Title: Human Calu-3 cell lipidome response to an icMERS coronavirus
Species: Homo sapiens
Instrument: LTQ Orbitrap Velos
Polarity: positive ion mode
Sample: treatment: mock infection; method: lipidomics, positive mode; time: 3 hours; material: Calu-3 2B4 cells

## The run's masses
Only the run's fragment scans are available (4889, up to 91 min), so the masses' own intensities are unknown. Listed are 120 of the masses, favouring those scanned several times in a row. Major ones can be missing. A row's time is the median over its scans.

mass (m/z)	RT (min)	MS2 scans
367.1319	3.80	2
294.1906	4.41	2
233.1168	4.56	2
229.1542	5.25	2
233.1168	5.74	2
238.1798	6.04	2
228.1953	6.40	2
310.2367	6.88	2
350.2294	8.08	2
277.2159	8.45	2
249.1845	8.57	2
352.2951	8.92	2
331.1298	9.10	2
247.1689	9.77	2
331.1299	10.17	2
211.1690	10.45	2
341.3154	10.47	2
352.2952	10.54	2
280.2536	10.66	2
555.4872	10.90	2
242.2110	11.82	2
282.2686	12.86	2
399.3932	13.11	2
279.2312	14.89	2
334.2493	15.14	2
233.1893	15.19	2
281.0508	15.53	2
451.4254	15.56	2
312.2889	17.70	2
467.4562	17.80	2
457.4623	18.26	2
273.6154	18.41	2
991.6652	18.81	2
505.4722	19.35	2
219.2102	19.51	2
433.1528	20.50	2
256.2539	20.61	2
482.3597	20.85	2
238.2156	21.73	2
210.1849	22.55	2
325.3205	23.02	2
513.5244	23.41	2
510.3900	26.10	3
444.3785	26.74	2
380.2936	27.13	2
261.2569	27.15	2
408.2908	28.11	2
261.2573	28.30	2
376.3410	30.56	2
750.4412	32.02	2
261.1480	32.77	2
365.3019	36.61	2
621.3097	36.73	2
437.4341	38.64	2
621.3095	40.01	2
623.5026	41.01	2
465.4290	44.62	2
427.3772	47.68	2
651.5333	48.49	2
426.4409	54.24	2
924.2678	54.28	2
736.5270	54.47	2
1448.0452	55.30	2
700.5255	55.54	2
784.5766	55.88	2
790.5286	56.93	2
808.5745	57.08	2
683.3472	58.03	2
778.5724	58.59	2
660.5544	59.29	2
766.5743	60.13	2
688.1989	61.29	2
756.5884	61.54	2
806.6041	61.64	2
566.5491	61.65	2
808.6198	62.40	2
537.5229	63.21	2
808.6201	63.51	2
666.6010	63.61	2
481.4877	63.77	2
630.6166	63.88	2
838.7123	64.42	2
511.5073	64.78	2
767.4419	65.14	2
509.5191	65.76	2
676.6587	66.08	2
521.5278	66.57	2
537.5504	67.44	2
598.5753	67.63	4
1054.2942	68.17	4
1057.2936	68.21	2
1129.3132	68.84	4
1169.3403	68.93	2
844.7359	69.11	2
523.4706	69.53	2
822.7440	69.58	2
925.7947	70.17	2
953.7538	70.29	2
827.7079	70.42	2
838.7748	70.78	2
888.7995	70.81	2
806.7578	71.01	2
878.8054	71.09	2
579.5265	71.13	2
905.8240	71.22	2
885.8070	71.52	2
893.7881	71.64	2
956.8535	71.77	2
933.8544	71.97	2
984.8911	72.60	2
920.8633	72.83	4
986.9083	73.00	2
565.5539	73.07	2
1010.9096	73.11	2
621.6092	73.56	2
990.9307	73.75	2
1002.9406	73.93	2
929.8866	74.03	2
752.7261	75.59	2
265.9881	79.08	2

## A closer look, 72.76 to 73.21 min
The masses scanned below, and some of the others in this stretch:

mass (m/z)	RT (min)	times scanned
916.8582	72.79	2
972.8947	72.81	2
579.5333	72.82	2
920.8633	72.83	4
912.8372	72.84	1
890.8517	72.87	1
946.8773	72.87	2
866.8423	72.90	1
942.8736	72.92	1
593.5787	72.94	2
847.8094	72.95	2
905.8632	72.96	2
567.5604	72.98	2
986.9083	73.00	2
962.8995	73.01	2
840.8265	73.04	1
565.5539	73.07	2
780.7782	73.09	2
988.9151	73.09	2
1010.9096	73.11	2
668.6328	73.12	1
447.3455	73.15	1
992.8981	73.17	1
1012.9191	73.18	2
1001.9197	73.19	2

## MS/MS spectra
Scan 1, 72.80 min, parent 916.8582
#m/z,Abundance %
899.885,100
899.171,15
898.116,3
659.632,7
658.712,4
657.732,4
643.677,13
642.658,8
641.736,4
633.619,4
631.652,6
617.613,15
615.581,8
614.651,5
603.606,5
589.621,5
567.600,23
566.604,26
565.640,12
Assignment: Tentative composition C59H112NO5+. What was isolated is the M+2 isotope of that ion.

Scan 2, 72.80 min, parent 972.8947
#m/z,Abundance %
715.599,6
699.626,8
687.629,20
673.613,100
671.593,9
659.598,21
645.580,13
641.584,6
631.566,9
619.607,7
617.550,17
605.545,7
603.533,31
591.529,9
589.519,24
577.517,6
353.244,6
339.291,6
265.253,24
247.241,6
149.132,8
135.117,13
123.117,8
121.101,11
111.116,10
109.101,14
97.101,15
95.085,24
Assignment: Lipid: TG 59:3 (C62H114O6, [M+NH4]+). Only the total of carbons and double bonds is known.
Assigned peaks: m/z 95.085 C7H11+; m/z 97.101 C7H13+; m/z 109.101 C8H13+; m/z 111.116 C8H15+; m/z 121.101 C9H13+; m/z 123.117 C9H15+; m/z 135.117 C10H15+; m/z 149.132 C11H17+; m/z 265.253 C18H33O+; m/z 577.517 C37H69O4+; m/z 589.519 C38H69O4+; m/z 603.533 C39H71O4+; m/z 617.550 C40H73O4+; m/z 631.566 C41H75O4+; m/z 641.584 C43H77O3+; m/z 645.580 C42H77O4+; m/z 659.598 C43H79O4+; m/z 673.613 C44H81O4+; m/z 687.629 C45H83O4+; m/z 699.626 C46H83O4+

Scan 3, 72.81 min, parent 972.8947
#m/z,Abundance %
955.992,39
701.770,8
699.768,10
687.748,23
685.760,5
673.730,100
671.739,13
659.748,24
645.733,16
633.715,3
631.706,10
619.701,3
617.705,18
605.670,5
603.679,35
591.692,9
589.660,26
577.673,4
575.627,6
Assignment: Tentative composition C62H118NO6+.

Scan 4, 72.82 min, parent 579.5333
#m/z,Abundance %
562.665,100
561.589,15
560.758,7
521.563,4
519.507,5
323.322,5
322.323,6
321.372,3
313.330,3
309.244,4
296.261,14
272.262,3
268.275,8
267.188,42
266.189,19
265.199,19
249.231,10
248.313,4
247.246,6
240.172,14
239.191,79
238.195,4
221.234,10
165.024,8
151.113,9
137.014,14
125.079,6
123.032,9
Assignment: Ion formula C37H71O4+; adduct and structure open. This scan alone may not settle the call. Much of the strong signal is not assigned to this ion.

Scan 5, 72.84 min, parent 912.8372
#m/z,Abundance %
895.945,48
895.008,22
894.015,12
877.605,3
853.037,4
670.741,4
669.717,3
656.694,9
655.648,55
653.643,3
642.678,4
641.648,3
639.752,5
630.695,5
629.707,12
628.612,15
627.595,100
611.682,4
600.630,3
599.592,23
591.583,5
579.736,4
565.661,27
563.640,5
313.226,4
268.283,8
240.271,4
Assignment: Tentative composition C57H111NNaO5+. Another ion of the same compound would help confirm this.

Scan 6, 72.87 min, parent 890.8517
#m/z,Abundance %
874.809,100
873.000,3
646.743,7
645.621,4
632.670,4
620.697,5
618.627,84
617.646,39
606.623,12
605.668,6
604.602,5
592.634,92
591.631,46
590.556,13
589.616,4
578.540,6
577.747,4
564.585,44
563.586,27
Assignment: Tentative composition C57H112NO5+.

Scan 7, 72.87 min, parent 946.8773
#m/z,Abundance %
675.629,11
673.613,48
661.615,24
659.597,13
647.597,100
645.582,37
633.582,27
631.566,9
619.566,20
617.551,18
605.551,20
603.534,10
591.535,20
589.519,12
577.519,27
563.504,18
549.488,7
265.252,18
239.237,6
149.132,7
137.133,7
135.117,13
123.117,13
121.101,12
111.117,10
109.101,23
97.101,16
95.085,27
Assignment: triacylglycerol; TG 57:2; C60H112O6; [M+NH4]+. Only the total of carbons and double bonds is known.
Assigned peaks: m/z 95.085 C7H11+; m/z 97.101 C7H13+; m/z 109.101 C8H13+; m/z 111.117 C8H15+; m/z 121.101 C9H13+; m/z 123.117 C9H15+; m/z 135.117 C10H15+; m/z 137.133 C10H17+; m/z 149.132 C11H17+; m/z 239.237 C16H31O+; m/z 265.252 C18H33O+; m/z 549.488 C35H65O4+; m/z 563.504 C36H67O4+; m/z 577.519 C37H69O4+; m/z 589.519 C38H69O4+; m/z 591.535 C38H71O4+; m/z 603.534 C39H71O4+; m/z 605.551 C39H73O4+; m/z 617.551 C40H73O4+; m/z 619.566 C40H75O4+; m/z 631.566 C41H75O4+; m/z 633.582 C41H77O4+; m/z 645.582 C42H77O4+; m/z 647.597 C42H79O4+; m/z 659.597 C43H79O4+; m/z 673.613 C44H81O4+; m/z 675.629 C44H83O4+

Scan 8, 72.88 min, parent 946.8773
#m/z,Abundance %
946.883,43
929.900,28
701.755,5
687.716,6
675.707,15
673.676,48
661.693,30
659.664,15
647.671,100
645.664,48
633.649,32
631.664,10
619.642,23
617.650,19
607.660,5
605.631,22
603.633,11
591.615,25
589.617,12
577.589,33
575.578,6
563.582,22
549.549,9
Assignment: Ion formula C60H116NO6+; adduct and structure open. This scan alone may not settle the call.

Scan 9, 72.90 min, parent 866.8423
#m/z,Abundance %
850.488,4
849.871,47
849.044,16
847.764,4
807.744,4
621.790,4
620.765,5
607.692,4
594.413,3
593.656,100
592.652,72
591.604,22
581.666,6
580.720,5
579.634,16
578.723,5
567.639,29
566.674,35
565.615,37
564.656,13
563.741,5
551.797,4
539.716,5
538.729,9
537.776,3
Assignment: Tentative composition C55H110NO5+. What was isolated is the M+2 isotope of that ion.

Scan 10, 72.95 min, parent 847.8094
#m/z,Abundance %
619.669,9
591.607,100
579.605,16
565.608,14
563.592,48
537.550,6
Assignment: Tentative composition C55H107O5+.
Assigned peaks: m/z 579.605 C39H79O2+; m/z 591.607 C40H79O2+

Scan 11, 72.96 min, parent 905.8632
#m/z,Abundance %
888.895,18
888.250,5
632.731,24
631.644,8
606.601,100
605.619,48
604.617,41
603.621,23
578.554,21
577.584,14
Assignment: Tentative composition C57H113N2O5+. This scan alone may not settle the call.

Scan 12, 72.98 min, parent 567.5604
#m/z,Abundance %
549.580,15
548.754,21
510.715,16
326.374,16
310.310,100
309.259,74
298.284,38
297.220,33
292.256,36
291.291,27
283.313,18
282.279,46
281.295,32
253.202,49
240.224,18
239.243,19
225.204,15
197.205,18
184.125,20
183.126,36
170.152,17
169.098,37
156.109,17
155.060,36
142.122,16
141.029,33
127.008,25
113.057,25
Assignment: Tentative composition C39H71N2+. This scan alone may not settle the call. Much of the strong signal is not assigned to this ion.

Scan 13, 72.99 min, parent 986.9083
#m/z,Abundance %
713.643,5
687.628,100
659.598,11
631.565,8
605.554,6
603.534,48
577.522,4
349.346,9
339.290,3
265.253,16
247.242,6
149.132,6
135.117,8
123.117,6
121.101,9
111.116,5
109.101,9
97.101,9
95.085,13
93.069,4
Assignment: [M+NH4]+ of TG 60:3, C63H116O6 (rule-based lipid annotation).
Assigned peaks: m/z 95.085 C7H11+; m/z 97.101 C7H13+; m/z 109.101 C8H13+; m/z 111.116 C8H15+; m/z 121.101 C9H13+; m/z 123.117 C9H15+; m/z 135.117 C10H15+; m/z 149.132 C11H17+; m/z 247.242 C18H31+; m/z 265.253 C18H33O+; m/z 349.346 C24H45O+; m/z 603.534 C39H71O4+; m/z 631.565 C41H75O4+; m/z 659.598 C43H79O4+; m/z 687.628 C45H83O4+; m/z 713.643 C47H85O4+

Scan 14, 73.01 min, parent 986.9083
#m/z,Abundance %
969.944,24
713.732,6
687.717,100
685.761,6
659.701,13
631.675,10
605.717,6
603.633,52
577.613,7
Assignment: Ion formula C63H120NO6+; adduct and structure open. This scan alone may not settle the call.

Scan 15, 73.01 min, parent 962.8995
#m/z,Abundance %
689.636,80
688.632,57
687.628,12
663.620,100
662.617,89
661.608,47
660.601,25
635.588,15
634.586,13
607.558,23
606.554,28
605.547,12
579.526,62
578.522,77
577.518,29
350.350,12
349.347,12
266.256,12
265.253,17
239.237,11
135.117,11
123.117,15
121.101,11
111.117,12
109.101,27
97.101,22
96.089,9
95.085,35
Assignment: Tentative composition C61H118NO6+. What was isolated is the M+2 isotope of that ion.

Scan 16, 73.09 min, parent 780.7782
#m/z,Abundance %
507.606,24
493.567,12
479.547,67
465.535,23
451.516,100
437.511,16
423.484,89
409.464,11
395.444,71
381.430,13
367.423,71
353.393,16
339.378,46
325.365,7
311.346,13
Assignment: Tentative composition C50H102NO4+. This scan alone may not settle the call. Much of the strong signal is not assigned to this ion.

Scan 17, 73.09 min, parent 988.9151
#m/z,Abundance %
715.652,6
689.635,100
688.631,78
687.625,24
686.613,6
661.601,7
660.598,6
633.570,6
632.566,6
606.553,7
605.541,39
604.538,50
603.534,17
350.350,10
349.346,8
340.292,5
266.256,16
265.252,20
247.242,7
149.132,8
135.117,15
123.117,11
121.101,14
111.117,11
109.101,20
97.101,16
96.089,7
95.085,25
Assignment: Tentative composition C63H120NO6+. What was isolated is the M+2 isotope of that ion.

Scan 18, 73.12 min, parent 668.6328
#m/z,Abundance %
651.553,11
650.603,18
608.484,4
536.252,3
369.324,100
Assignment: Ion formula C45H82NO2+; adduct and structure open. This scan alone may not settle the call. Much of the strong signal is not assigned to this ion.

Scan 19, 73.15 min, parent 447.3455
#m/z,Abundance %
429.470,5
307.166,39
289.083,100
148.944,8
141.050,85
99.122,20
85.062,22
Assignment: Tentative composition C28H47O4+. This scan alone may not settle the call. Much of the strong signal is not assigned to this ion.

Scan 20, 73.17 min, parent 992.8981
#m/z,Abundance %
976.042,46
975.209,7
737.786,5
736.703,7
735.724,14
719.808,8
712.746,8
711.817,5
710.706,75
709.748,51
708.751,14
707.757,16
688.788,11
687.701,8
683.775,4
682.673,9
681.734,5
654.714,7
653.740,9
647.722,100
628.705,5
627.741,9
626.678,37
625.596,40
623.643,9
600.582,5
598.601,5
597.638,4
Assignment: Tentative composition C65H118NO5+. This scan alone may not settle the call.

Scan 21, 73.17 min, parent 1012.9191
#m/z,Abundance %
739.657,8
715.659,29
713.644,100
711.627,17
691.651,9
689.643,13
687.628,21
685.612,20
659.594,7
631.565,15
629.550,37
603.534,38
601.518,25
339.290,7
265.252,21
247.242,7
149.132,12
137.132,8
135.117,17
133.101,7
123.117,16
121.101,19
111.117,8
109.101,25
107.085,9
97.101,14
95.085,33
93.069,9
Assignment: Likely formula C65H118O6 ([M+NH4]+, ion C65H122NO6+). Likely class: Glycerolipids.
Assigned peaks: m/z 93.069 C7H9+; m/z 95.085 C7H11+; m/z 97.101 C7H13+; m/z 107.085 C8H11+; m/z 109.101 C8H13+; m/z 111.117 C8H15+; m/z 121.101 C9H13+; m/z 123.117 C9H15+; m/z 133.101 C10H13+; m/z 135.117 C10H15+; m/z 137.132 C10H17+; m/z 149.132 C11H17+; m/z 247.242 C18H31+; m/z 265.252 C18H33O+; m/z 339.290 C21H39O3+; m/z 601.518 C39H69O4+; m/z 603.534 C39H71O4+; m/z 629.550 C41H73O4+; m/z 631.565 C41H75O4+; m/z 659.594 C43H79O4+; m/z 685.612 C45H81O4+; m/z 687.628 C45H83O4+; m/z 689.643 C45H85O4+; m/z 711.627 C47H83O4+; m/z 713.644 C47H85O4+; m/z 715.659 C47H87O4+; m/z 739.657 C49H87O4+

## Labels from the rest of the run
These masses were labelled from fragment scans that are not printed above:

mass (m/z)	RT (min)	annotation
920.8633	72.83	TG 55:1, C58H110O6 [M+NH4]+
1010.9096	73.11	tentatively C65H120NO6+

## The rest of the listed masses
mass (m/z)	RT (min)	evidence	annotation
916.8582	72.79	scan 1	perhaps an isotope peak of C59H112NO5+
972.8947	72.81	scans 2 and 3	TG 59:3, C62H114O6 [M+NH4]+
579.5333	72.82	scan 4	probably C37H71O4+ (the spectrum may be mixed)
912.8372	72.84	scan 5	tentatively C57H111NNaO5+
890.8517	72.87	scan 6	tentatively C57H112NO5+
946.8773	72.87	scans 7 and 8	TG 57:2, C60H112O6 [M+NH4]+
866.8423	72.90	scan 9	perhaps an isotope peak of C55H110NO5+
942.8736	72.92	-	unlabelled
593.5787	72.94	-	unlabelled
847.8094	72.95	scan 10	tentatively C55H107O5+
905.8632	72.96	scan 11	tentatively C57H113N2O5+
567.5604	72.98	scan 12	tentatively C39H71N2+ (the spectrum may be mixed)
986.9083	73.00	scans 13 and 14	TG 60:3, C63H116O6 [M+NH4]+
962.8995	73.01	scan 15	perhaps an isotope peak of C61H118NO6+
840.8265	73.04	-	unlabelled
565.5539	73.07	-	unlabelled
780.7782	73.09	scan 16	tentatively C50H102NO4+ (the spectrum may be mixed)
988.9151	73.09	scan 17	perhaps an isotope peak of C63H120NO6+
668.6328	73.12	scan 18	probably C45H82NO2+ (the spectrum may be mixed)
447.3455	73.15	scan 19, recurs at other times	tentatively C28H47O4+ (the spectrum may be mixed) (perhaps background, or a peak's tail)
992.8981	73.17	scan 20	tentatively C65H118NO5+
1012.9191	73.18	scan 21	probably C65H118O6 [M+NH4]+
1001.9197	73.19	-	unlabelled